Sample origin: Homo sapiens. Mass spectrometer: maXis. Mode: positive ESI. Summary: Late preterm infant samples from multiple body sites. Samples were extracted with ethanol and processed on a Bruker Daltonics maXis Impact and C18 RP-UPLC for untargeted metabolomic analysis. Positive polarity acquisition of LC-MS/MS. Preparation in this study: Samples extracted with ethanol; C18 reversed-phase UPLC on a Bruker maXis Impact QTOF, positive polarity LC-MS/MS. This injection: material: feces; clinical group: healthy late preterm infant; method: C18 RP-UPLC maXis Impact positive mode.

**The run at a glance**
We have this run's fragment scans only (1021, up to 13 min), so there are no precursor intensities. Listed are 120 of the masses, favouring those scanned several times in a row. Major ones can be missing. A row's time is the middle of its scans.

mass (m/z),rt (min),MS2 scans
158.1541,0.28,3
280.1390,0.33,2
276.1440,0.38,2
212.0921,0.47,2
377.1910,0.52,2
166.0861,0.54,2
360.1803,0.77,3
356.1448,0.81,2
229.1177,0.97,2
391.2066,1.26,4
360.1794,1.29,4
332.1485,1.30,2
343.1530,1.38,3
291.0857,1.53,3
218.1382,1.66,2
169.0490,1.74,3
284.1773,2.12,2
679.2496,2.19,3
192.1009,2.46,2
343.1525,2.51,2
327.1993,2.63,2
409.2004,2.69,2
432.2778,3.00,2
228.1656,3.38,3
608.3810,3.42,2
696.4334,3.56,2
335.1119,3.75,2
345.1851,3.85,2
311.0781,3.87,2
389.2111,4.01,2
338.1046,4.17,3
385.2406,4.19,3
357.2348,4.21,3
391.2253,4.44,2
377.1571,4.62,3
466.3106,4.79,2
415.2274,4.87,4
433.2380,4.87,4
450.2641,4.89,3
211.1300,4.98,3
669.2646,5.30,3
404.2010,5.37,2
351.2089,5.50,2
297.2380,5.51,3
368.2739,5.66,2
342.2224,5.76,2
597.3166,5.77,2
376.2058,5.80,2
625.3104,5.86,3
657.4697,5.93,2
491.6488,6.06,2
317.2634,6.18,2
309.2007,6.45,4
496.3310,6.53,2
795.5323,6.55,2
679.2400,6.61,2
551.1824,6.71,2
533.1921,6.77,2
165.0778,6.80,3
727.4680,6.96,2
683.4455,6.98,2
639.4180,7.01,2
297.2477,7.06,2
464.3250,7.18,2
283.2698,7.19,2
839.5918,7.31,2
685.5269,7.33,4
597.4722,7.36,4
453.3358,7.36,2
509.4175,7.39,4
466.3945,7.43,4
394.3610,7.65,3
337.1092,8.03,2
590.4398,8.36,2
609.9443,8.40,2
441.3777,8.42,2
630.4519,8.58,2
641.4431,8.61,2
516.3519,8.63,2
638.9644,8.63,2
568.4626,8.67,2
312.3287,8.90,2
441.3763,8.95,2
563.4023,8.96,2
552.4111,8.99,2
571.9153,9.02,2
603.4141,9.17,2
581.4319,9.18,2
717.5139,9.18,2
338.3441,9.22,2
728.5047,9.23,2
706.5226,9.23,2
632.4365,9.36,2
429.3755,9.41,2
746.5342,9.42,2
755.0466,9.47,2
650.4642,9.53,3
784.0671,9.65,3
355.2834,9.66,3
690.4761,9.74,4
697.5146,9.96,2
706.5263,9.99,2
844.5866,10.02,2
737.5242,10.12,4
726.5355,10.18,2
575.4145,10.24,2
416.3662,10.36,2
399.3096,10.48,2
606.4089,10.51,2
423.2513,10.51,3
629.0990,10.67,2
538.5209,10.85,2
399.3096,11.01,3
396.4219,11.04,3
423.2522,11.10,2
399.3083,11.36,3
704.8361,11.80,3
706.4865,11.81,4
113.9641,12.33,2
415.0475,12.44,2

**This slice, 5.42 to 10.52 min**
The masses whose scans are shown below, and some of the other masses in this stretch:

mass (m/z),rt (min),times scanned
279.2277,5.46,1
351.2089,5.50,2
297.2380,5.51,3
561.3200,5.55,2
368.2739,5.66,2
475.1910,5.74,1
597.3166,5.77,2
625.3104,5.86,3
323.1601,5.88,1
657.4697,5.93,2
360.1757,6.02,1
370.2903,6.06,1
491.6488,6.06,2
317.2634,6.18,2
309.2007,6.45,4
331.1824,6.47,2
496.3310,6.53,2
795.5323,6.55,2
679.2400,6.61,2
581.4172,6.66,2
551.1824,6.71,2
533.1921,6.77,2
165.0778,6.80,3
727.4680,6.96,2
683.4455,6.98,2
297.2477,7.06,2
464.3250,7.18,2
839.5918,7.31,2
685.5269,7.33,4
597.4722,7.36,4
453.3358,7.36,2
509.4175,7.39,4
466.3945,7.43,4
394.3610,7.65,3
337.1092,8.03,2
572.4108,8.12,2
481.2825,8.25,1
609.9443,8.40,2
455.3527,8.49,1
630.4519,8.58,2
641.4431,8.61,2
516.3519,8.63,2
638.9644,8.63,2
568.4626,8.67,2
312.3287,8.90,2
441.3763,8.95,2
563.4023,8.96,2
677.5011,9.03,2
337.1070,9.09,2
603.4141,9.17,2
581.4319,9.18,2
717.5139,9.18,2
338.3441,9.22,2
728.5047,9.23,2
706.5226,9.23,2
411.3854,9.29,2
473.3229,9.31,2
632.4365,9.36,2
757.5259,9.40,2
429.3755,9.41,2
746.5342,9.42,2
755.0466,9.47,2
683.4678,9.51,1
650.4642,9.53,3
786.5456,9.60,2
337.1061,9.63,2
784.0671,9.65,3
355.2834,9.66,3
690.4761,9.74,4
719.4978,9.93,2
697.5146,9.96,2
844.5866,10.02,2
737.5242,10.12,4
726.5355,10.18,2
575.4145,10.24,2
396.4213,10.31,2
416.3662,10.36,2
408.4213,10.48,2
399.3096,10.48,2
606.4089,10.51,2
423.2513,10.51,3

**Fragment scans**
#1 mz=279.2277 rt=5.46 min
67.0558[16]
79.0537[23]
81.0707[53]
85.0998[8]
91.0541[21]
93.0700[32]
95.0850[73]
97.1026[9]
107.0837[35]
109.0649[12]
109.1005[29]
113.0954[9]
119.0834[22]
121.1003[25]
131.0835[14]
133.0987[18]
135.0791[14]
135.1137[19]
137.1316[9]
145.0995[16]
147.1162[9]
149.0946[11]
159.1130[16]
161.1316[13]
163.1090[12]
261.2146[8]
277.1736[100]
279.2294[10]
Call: Best ion formula, uncertain: C16H32NaO2+. May be an in-source fragment. Confidence 0.62.
Annotated peaks: 67.0558 = C5H7+; 81.0707 = C6H9+; 85.0998 = C6H13+; 93.0700 = C7H9+; 95.0850 = C7H11+; 97.1026 = C7H13+; 113.0954 = C7H13O+; 163.1090 = C9H16NaO+; 279.2294 = C16H32NaO2+ (precursor)

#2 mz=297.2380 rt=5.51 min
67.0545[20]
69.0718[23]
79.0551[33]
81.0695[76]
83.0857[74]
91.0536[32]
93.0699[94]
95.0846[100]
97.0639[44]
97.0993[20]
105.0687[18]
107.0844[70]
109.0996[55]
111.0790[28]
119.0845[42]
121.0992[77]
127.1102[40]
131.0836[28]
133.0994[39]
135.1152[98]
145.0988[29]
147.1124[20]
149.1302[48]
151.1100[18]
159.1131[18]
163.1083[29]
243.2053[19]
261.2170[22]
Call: Tentatively the lipid FA 18:2;O (C18H32O3, [M+H]+). Confidence 0.55.
Annotated peaks: 67.0545 = C5H7+; 79.0551 = C6H7+; 81.0695 = C6H9+; 83.0857 = C6H11+; 91.0536 = C7H7+; 93.0699 = C7H9+; 95.0846 = C7H11+; 97.0639 = C6H9O+; 97.0993 = C7H13+; 105.0687 = C8H9+; 107.0844 = C8H11+; 109.0996 = C8H13+; 111.0790 = C7H11O+; 119.0845 = C9H11+; 121.0992 = C9H13+; 127.1102 = C8H15O+; 131.0836 = C10H11+; 133.0994 = C10H13+; 135.1152 = C10H15+; 151.1100 = C10H15O+

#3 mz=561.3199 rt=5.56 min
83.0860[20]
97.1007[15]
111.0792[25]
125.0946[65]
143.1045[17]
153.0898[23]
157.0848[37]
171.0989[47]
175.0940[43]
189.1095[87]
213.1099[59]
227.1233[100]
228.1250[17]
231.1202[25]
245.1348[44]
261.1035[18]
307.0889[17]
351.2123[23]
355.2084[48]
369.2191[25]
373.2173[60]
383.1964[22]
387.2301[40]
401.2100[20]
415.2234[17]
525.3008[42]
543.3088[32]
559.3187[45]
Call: Best ion formula, uncertain: C28H49O11+. This scan alone may not settle the call.

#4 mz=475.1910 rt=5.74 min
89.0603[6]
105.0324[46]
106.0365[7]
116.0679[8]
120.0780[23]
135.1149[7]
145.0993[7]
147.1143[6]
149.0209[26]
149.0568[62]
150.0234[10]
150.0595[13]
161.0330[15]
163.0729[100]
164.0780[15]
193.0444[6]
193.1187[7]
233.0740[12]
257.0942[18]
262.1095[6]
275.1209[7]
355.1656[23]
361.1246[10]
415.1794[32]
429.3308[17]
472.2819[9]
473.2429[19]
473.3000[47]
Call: Best ion formula, uncertain: C25H31O9+. This ion alone may not settle the call. Some main peaks are unassigned, so the spectrum may be mixed.

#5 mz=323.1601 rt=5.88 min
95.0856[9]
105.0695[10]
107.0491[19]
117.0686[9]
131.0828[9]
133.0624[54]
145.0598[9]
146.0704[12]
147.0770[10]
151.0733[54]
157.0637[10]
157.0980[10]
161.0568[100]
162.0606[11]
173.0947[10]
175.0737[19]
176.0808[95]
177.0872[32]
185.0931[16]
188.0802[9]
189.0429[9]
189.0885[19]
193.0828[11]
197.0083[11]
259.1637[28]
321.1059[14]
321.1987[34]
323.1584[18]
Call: Best ion formula, uncertain: C21H23O3+. This scan alone may not settle the call. Some main peaks are unassigned, so the spectrum may be mixed.

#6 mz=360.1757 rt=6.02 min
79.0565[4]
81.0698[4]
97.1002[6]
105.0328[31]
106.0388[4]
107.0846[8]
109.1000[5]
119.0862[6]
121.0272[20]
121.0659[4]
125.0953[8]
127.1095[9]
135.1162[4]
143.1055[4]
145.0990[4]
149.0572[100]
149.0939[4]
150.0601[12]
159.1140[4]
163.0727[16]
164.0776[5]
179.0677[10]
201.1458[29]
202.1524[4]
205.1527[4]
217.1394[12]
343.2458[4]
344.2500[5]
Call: C20H26NO5+; most likely C20H22O5 as [M+NH4]+. No structure assigned. Some main peaks are unassigned, so the spectrum may be mixed.

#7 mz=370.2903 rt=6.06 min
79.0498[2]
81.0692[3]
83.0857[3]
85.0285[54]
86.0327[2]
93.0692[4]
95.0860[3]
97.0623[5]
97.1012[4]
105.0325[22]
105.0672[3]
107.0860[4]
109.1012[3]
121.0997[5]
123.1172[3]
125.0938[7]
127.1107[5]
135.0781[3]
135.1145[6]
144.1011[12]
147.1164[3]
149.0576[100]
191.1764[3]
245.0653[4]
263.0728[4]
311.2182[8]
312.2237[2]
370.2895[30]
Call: Best ion formula, uncertain: C21H40NO4+. This scan alone may not settle the call.

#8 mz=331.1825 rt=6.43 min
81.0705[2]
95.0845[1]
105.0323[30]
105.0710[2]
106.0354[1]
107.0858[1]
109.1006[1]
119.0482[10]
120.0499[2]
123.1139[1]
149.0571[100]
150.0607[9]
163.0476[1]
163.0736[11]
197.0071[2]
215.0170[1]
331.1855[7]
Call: [M+Na]+ of C18H28O4; best candidate, uncertain: 2-(2-heptoxyethoxy)ethyl benzoate, CCCCCCCOCCOCCOC(=O)c1ccccc1. Confidence 0.58.
Annotated peaks: 149.0571 = C7H10NaO2+; 331.1855 = C18H28NaO4+ (precursor)
Candidates for C18H28O4 [M+Na]+, with the chance of each: 2-(2-heptoxyethoxy)ethyl benzoate, CCCCCCCOCCOCCOC(=O)c1ccccc1 (58%); none of these (42%)

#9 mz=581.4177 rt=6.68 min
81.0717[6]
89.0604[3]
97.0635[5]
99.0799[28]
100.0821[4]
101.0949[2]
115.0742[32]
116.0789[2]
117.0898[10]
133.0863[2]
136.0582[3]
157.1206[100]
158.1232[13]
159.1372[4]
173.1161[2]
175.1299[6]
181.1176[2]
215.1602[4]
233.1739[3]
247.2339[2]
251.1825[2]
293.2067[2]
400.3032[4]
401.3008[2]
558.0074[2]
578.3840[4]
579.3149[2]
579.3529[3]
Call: C30H61O10+; most likely C30H60O10 as [M+H]+. No structure assigned. Confidence 0.82. Likely class: Organooxygen compounds.
Annotated peaks: 81.0717 = C6H9+; 97.0635 = C6H9O+; 99.0799 = C6H11O+; 115.0742 = C6H11O2+; 117.0898 = C6H13O2+; 157.1206 = C9H17O2+
Candidates, with the chance of each: C=CCOCC(C)OCC(C)OCC(C)OCC(C)OCC(C)OCC(C)OCC(C)OCC(C)OCC(C)O as [M+H]+ (in silico) (13%); C=CCOC(C)COC(C)COC(C)COC(C)COC(C)COC(C)COC(C)COC(C)COC(C)CO as [M+H]+ (in silico) (4%); PPG (10), CC(O)COC(C)COC(C)COC(C)COC(C)COC(C)COC(C)COC(C)COC(C)COC(C)CO as [M+H-H2O]+ (3%); none of these (80%)

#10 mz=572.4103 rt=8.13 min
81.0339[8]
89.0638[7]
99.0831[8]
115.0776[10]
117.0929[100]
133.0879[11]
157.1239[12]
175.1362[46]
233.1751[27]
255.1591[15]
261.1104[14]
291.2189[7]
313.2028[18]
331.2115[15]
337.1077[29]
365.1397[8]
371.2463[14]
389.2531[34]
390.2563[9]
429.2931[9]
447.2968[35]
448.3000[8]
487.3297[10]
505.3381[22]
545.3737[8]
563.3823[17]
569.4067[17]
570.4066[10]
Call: Best ion formula, uncertain: C31H58NO8+. The call may need more than this one scan. Confidence 0.63.
Annotated peaks: 81.0339 = C5H5O+; 157.1239 = C9H17O2+; 233.1751 = C12H25O4+; 255.1591 = C14H23O4+; 261.1104 = C15H17O4+; 313.2028 = C17H29O5+; 331.2115 = C17H31O6+; 371.2463 = C20H35O6+; 389.2531 = C20H37O7+; 447.2968 = C23H43O8+; 487.3297 = C26H47O8+

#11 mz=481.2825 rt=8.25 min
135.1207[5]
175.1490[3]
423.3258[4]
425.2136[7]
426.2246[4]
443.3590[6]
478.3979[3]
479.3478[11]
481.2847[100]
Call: Best ion formula, uncertain: C32H37N2O2+. This scan alone may not settle the call.

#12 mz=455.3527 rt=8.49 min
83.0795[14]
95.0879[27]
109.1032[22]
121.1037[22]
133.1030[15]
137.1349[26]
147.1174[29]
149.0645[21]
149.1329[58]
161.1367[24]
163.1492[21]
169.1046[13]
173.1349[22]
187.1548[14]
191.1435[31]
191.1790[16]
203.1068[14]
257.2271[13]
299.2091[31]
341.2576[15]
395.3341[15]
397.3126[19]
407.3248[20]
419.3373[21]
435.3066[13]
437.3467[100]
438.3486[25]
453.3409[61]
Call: Best ion formula, uncertain: C30H47O3+.

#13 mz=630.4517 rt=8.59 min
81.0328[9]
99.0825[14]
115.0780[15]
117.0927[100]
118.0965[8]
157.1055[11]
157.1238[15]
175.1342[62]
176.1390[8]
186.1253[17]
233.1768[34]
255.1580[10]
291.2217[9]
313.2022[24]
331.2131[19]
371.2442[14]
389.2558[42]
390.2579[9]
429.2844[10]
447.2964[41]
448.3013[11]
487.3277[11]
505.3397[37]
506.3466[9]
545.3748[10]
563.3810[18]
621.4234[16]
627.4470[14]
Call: Best ion formula, uncertain: C32H65NNaO9+. This ion alone may not settle the call. Confidence 0.83.
Annotated peaks: 117.0927 = C6H13O2+; 157.1238 = C9H17O2+; 175.1342 = C9H19O3+; 313.2022 = C17H29O5+; 331.2131 = C17H31O6+; 371.2442 = C18H36NaO6+; 389.2558 = C20H37O7+; 429.2844 = C21H42NaO7+; 487.3277 = C24H48NaO8+

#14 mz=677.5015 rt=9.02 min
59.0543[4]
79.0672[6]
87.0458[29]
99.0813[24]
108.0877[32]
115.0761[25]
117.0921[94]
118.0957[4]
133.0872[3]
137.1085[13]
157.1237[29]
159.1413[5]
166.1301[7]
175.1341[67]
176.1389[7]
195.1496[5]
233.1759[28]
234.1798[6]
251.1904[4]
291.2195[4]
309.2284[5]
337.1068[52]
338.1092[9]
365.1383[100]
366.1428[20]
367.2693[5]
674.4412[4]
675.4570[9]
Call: Best ion formula, uncertain: C37H70N2NaO7+. This scan alone may not settle the call. Confidence 0.66.
Annotated peaks: 87.0458 = C4H7O2+; 99.0813 = C6H11O+; 115.0761 = C6H11O2+; 117.0921 = C6H13O2+; 137.1085 = C8H13N2+; 157.1237 = C9H17O2+; 175.1341 = C9H19O3+; 195.1496 = C11H19N2O+; 233.1759 = C12H25O4+
Candidates for C37H70N2O7 [M+Na]+, with the chance of each: CC(C)CCCCCCCCCCCC(=O)OC(CCCCCCCCCCCC(C)C)CC(=O)NCC(=O)NC(CO)C(=O)O (36%); none of these (64%)

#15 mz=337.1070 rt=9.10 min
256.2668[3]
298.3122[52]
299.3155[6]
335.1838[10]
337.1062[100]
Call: Best ion formula, uncertain: C18H18NaO5+. This scan alone may not settle the call.

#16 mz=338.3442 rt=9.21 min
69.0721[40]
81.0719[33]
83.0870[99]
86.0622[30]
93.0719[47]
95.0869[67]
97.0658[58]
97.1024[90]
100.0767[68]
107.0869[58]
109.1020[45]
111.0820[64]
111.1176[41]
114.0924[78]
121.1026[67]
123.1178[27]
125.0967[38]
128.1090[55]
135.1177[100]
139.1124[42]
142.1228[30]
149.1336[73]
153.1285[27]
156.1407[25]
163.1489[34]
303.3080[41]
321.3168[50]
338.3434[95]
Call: Tentatively the lipid FA 22:1 amide (C22H43NO, [M+H]+). Confidence 0.98.
Annotated peaks: 83.0870 = C6H11+; 95.0869 = C7H11+; 97.0658 = C6H9O+; 97.1024 = C7H13+; 100.0767 = C5H10NO+; 107.0869 = C8H11+; 109.1020 = C8H13+; 111.0820 = C7H11O+; 111.1176 = C8H15+; 114.0924 = C6H12NO+; 121.1026 = C9H13+; 123.1178 = C9H15+; 125.0967 = C8H13O+; 135.1177 = C10H15+; 139.1124 = C9H15O+; 142.1228 = C8H16NO+; 149.1336 = C11H17+; 153.1285 = C10H17O+; 163.1489 = C12H19+; 303.3080 = C22H39+; 321.3168 = C22H41O+; 338.3434 = C22H44NO+ (precursor)

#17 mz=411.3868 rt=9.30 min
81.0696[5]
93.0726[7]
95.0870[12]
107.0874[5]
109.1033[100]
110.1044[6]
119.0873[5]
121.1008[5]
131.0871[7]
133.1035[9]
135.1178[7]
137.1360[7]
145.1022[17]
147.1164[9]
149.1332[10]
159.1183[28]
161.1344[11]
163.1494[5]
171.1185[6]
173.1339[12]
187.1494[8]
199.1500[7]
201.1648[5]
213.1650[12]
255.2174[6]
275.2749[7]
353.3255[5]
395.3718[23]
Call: Best ion formula, uncertain: C26H51O3+. This scan alone may not settle the call. Some main peaks are unassigned, so the spectrum may be mixed.

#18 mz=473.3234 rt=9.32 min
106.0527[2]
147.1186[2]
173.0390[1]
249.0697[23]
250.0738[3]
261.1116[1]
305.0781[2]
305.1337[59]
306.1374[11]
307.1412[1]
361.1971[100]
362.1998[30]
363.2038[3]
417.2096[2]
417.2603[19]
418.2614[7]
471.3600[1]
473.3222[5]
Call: C29H46O3P+; most likely C29H45O3P as [M+H]+. No structure assigned. Some main peaks are unassigned, so the spectrum may be mixed.

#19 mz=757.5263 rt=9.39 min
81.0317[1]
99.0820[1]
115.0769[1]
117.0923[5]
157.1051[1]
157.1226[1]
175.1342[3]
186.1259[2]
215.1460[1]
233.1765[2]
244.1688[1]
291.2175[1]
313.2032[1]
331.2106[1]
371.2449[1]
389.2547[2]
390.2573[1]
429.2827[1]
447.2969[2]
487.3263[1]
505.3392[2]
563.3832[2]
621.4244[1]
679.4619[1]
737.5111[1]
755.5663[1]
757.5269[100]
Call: Best ion formula, uncertain: C42H75N2NaO6P+. This ion alone may not settle the call. Confidence 0.85.
Annotated peaks: 99.0820 = C6H11O+; 115.0769 = C6H11O2+; 117.0923 = C6H13O2+; 157.1226 = C9H17O2+; 757.5269 = C42H75N2NaO6P+ (precursor)

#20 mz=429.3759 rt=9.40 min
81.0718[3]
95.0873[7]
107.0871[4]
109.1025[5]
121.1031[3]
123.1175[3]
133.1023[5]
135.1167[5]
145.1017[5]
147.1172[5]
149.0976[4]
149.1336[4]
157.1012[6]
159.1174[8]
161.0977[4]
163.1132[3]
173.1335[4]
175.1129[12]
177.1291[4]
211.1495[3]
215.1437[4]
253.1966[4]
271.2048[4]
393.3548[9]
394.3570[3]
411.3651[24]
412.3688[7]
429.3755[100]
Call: [M+H]+ of C29H48O2; a weak lead is CCC(CCC(C)C1CCC2C3C(=O)C=C4CC(O)CCC4(C)C3CCC12C)C(C)C or something close to it. Confidence 0.51. Likely class: Steroids and steroid derivatives.
Annotated peaks: 95.0873 = C7H11+; 107.0871 = C8H11+; 109.1025 = C8H13+; 123.1175 = C9H15+; 133.1023 = C10H13+; 135.1167 = C10H15+; 145.1017 = C11H13+; 147.1172 = C11H15+; 149.0976 = C10H13O+; 149.1336 = C11H17+; 157.1012 = C12H13+; 159.1174 = C12H15+; 161.0977 = C11H13O+; 163.1132 = C11H15O+; 173.1335 = C13H17+; 175.1129 = C12H15O+; 177.1291 = C12H17O+; 211.1495 = C16H19+; 215.1437 = C15H19O+; 271.2048 = C19H27O+; 393.3548 = C29H45+; 411.3651 = C29H47O+; 429.3755 = C29H49O2+ (precursor)
Candidates for C29H48O2 [M+H]+, with the chance of each: CCC(CCC(C)C1CCC2C3C(=O)C=C4CC(O)CCC4(C)C3CCC12C)C(C)C (35%); CCC(CCC(C)C1CCC2C3C(C=O)=C4CC(O)CCC4(C)C3CCC12C)C(C)C (7%); Stigmastane-3,6-dione, CCC(CCC(C)C1CCC2C3CC(=O)C4CC(=O)CCC4(C)C3CCC12C)C(C)C (5%); none of these (53%)

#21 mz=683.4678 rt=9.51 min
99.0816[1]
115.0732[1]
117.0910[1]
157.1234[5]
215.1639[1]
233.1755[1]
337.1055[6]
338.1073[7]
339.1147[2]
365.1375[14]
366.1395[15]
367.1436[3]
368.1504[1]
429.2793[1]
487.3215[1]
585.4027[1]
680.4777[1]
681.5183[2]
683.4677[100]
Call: Best ion formula, uncertain: C36H69NaO8P+. This ion alone may not settle the call.

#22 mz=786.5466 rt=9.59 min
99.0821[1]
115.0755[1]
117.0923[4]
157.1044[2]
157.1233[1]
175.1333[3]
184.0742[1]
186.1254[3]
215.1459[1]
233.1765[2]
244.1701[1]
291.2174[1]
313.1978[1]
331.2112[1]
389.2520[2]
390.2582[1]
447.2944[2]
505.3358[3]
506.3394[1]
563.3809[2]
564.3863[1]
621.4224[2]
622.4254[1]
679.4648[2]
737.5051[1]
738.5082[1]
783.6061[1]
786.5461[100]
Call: Tentatively the lipid PC O-36:6 (C44H78NO7P, [M+Na]+). This ion alone may not settle the call. Confidence 0.61.
Annotated peaks: 99.0821 = C6H11O+; 115.0755 = C6H11O2+; 117.0923 = C6H13O2+; 157.1233 = C9H17O2+; 175.1333 = C9H19O3+; 186.1254 = C11H17NNa+; 233.1765 = C12H25O4+; 244.1701 = C16H22NO+; 786.5461 = C44H78NNaO7P+ (precursor)

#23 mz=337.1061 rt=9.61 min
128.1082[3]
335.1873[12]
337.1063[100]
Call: Best ion formula, uncertain: C18H18NaO5+. This scan alone may not settle the call.

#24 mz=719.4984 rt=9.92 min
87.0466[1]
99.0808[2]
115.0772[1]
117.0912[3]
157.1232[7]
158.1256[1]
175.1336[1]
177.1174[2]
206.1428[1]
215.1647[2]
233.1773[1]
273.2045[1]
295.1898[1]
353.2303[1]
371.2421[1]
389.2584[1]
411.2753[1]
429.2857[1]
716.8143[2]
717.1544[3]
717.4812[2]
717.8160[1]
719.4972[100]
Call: Best ion formula, uncertain: C36H72NaO12+. Confidence 0.53.
Annotated peaks: 99.0808 = C6H11O+; 117.0912 = C6H13O2+; 157.1232 = C9H17O2+; 175.1336 = C9H19O3+; 215.1647 = C12H23O3+; 233.1773 = C12H25O4+; 273.2045 = C15H29O4+; 411.2753 = C21H40NaO6+; 429.2857 = C21H42NaO7+; 719.4972 = C36H72NaO12+ (precursor)
Candidates for C36H72O12 [M+Na]+, with the chance of each: C=CCOCC(C)OCC(C)OCC(C)OCC(C)OCC(C)OCC(C)OCC(C)OCC(C)OCC(C)OCC(C)OCC(C)O (in silico) (11%); none of these (89%)

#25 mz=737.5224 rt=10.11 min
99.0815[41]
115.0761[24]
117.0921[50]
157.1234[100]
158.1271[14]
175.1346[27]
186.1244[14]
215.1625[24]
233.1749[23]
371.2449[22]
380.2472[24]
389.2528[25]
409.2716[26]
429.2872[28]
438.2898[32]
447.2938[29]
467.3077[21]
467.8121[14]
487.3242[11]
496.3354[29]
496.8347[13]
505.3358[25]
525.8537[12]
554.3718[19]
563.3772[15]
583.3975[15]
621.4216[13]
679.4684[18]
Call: Tentatively the lipid SM 36:6;O3 (C41H73N2O7P, [M+H]+). This scan alone may not settle the call. Confidence 0.69.
Annotated peaks: 99.0815 = C6H11O+; 115.0761 = C6H11O2+; 117.0921 = C6H13O2+; 157.1234 = C9H17O2+; 215.1625 = C12H23O3+; 447.2938 = C22H44N2O5P+; 487.3242 = C25H48N2O5P+; 496.3354 = C24H51NO7P+; 505.3358 = C25H50N2O6P+; 563.3772 = C28H56N2O7P+; 679.4684 = C39H68O7P+

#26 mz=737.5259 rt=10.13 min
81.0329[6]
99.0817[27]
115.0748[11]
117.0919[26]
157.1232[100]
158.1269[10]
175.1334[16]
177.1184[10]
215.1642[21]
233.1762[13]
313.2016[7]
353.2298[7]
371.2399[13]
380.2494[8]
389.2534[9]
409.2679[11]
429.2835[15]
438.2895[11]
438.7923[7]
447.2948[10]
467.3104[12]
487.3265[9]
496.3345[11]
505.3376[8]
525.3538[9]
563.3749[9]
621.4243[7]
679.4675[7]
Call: Tentatively the lipid SM 36:6;O3 (C41H73N2O7P, [M+H]+). This scan alone may not settle the call. Confidence 0.66.
Annotated peaks: 81.0329 = C5H5O+; 99.0817 = C6H11O+; 115.0748 = C6H11O2+; 117.0919 = C6H13O2+; 157.1232 = C9H17O2+; 175.1334 = C9H19O3+; 215.1642 = C12H23O3+; 447.2948 = C22H44N2O5P+; 487.3265 = C25H48N2O5P+; 496.3345 = C24H51NO7P+; 505.3376 = C25H50N2O6P+; 679.4675 = C39H68O7P+

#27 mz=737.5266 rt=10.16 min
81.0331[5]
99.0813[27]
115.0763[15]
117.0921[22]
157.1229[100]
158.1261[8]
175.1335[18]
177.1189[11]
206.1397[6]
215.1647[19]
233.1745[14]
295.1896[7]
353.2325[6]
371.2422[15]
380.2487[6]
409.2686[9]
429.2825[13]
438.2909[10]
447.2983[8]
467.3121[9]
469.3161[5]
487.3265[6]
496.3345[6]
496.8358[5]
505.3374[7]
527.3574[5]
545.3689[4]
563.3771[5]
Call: Tentatively the lipid SM 36:6;O3 (C41H73N2O7P, [M+H]+). This scan alone may not settle the call. Confidence 0.63.
Annotated peaks: 81.0331 = C5H5O+; 99.0813 = C6H11O+; 115.0763 = C6H11O2+; 117.0921 = C6H13O2+; 157.1229 = C9H17O2+; 175.1335 = C9H19O3+; 206.1397 = C9H20NO4+; 233.1745 = C12H25O4+; 487.3265 = C25H48N2O5P+; 496.3345 = C24H51NO7P+; 505.3374 = C25H50N2O6P+; 527.3574 = C28H52N2O5P+; 563.3771 = C28H56N2O7P+

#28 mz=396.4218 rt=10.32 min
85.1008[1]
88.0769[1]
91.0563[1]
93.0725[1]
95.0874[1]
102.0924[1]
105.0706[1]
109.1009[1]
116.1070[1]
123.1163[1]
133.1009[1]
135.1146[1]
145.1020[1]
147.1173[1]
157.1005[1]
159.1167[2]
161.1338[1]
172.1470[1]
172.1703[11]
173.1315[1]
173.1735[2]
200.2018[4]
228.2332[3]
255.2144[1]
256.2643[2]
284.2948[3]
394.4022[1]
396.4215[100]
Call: Best ion formula, uncertain: C26H54NO+. Confidence 0.76.
Annotated peaks: 85.1008 = C6H13+; 88.0769 = C4H10NO+; 102.0924 = C5H12NO+; 109.1009 = C8H13+; 116.1070 = C6H14NO+; 123.1163 = C9H15+; 172.1703 = C10H22NO+; 200.2018 = C12H26NO+; 228.2332 = C14H30NO+; 256.2643 = C16H34NO+; 284.2948 = C18H38NO+; 396.4215 = C26H54NO+ (precursor)

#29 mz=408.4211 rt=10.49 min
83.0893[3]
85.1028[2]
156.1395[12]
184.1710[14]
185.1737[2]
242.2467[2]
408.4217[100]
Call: Best ion formula, uncertain: C27H54NO+. Confidence 0.63.
Annotated peaks: 85.1028 = C6H13+; 156.1395 = C9H18NO+; 184.1710 = C11H22NO+; 242.2467 = C15H32NO+; 408.4217 = C27H54NO+ (precursor)

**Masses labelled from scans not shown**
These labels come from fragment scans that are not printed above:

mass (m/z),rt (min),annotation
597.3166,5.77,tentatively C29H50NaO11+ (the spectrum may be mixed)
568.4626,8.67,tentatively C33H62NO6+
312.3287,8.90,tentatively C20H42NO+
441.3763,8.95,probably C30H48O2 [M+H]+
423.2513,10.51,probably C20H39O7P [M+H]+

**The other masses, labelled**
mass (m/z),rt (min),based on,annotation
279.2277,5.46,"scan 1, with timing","tentatively C16H32NaO2+, though it may just be [M+H-H2O]+ of the molecule that gives 297.2380 (tentatively FA 18:2;O)"
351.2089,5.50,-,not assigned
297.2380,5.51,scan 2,"tentatively FA 18:2;O, C18H32O3 [M+H]+"
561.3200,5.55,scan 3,tentatively C28H49O11+
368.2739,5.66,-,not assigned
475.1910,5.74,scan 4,tentatively C25H31O9+ (the spectrum may be mixed)
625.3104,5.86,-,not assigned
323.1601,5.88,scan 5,tentatively C21H23O3+ (the spectrum may be mixed)
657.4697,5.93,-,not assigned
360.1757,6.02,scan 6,probably C20H22O5 [M+NH4]+ (the spectrum may be mixed)
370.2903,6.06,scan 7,tentatively C21H40NO4+
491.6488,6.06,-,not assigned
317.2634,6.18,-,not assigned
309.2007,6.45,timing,"probably [M+H]+ of the molecule that gives 331.1824 (tentatively 2-(2-heptoxyethoxy)ethyl benzoate), usually a lab contaminant"
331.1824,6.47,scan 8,"tentatively 2-(2-heptoxyethoxy)ethyl benzoate, C18H28O4 [M+Na]+, usually a lab contaminant"
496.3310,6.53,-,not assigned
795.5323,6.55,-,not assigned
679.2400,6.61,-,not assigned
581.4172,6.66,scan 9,probably C30H60O10 [M+H]+
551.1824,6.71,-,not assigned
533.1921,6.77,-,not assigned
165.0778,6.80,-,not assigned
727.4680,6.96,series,"probably an ethoxylated polymer, in a series with steps of C2H4O"
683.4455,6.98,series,"probably an ethoxylated polymer, in a series with steps of C2H4O"
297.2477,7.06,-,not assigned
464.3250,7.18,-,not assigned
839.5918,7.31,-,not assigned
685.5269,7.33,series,"probably an ethoxylated polymer, in a series with steps of C2H4O"
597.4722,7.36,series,"probably an ethoxylated polymer, in a series with steps of C2H4O"
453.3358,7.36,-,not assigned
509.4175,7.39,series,"probably an ethoxylated polymer, in a series with steps of C2H4O"
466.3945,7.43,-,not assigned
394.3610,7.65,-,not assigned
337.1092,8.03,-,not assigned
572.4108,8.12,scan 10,tentatively C31H58NO8+
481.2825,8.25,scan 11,tentatively C32H37N2O2+
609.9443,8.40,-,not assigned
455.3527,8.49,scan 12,tentatively C30H47O3+
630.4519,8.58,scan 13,tentatively C32H65NNaO9+
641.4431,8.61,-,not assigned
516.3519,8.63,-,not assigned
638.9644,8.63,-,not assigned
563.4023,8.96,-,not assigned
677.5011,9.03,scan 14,tentatively C37H70N2NaO7+
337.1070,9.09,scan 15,tentatively C18H18NaO5+
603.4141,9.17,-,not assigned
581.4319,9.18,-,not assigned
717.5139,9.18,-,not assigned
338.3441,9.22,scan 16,"tentatively FA 22:1 amide, C22H43NO [M+H]+, usually a lab contaminant"
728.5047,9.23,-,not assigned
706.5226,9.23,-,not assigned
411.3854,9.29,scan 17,tentatively C26H51O3+ (the spectrum may be mixed)
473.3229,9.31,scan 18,probably C29H45O3P [M+H]+ (the spectrum may be mixed)
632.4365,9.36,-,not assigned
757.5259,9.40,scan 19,tentatively C42H75N2NaO6P+
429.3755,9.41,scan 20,"tentatively CCC(CCC(C)C1CCC2C3C(=O)C=C4CC(O)CCC4(C)C3CCC12C)C(C)C or an isomer, C29H48O2 [M+H]+"
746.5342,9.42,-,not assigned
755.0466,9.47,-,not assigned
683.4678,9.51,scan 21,tentatively C36H69NaO8P+
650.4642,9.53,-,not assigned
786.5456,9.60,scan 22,"tentatively PC O-36:6, C44H78NO7P [M+Na]+"
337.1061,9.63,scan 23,tentatively C18H18NaO5+
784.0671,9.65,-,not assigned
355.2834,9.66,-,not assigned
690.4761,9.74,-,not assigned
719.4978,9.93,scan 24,tentatively C36H72NaO12+
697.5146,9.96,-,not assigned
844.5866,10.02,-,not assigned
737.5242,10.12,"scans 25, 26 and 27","tentatively SM 36:6;O3, C41H73N2O7P [M+H]+"
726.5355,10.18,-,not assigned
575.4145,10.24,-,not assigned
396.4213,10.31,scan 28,tentatively C26H54NO+
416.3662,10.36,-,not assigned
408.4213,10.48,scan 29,tentatively C27H54NO+
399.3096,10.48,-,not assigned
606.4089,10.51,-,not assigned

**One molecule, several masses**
- At 6.47 min, 2 masses probably come from one molecule, tentatively 2-(2-heptoxyethoxy)ethyl benzoate (C18H28O4), usually a lab contaminant: 331.1824 [M+Na]+ and 309.2007 [M+H]+.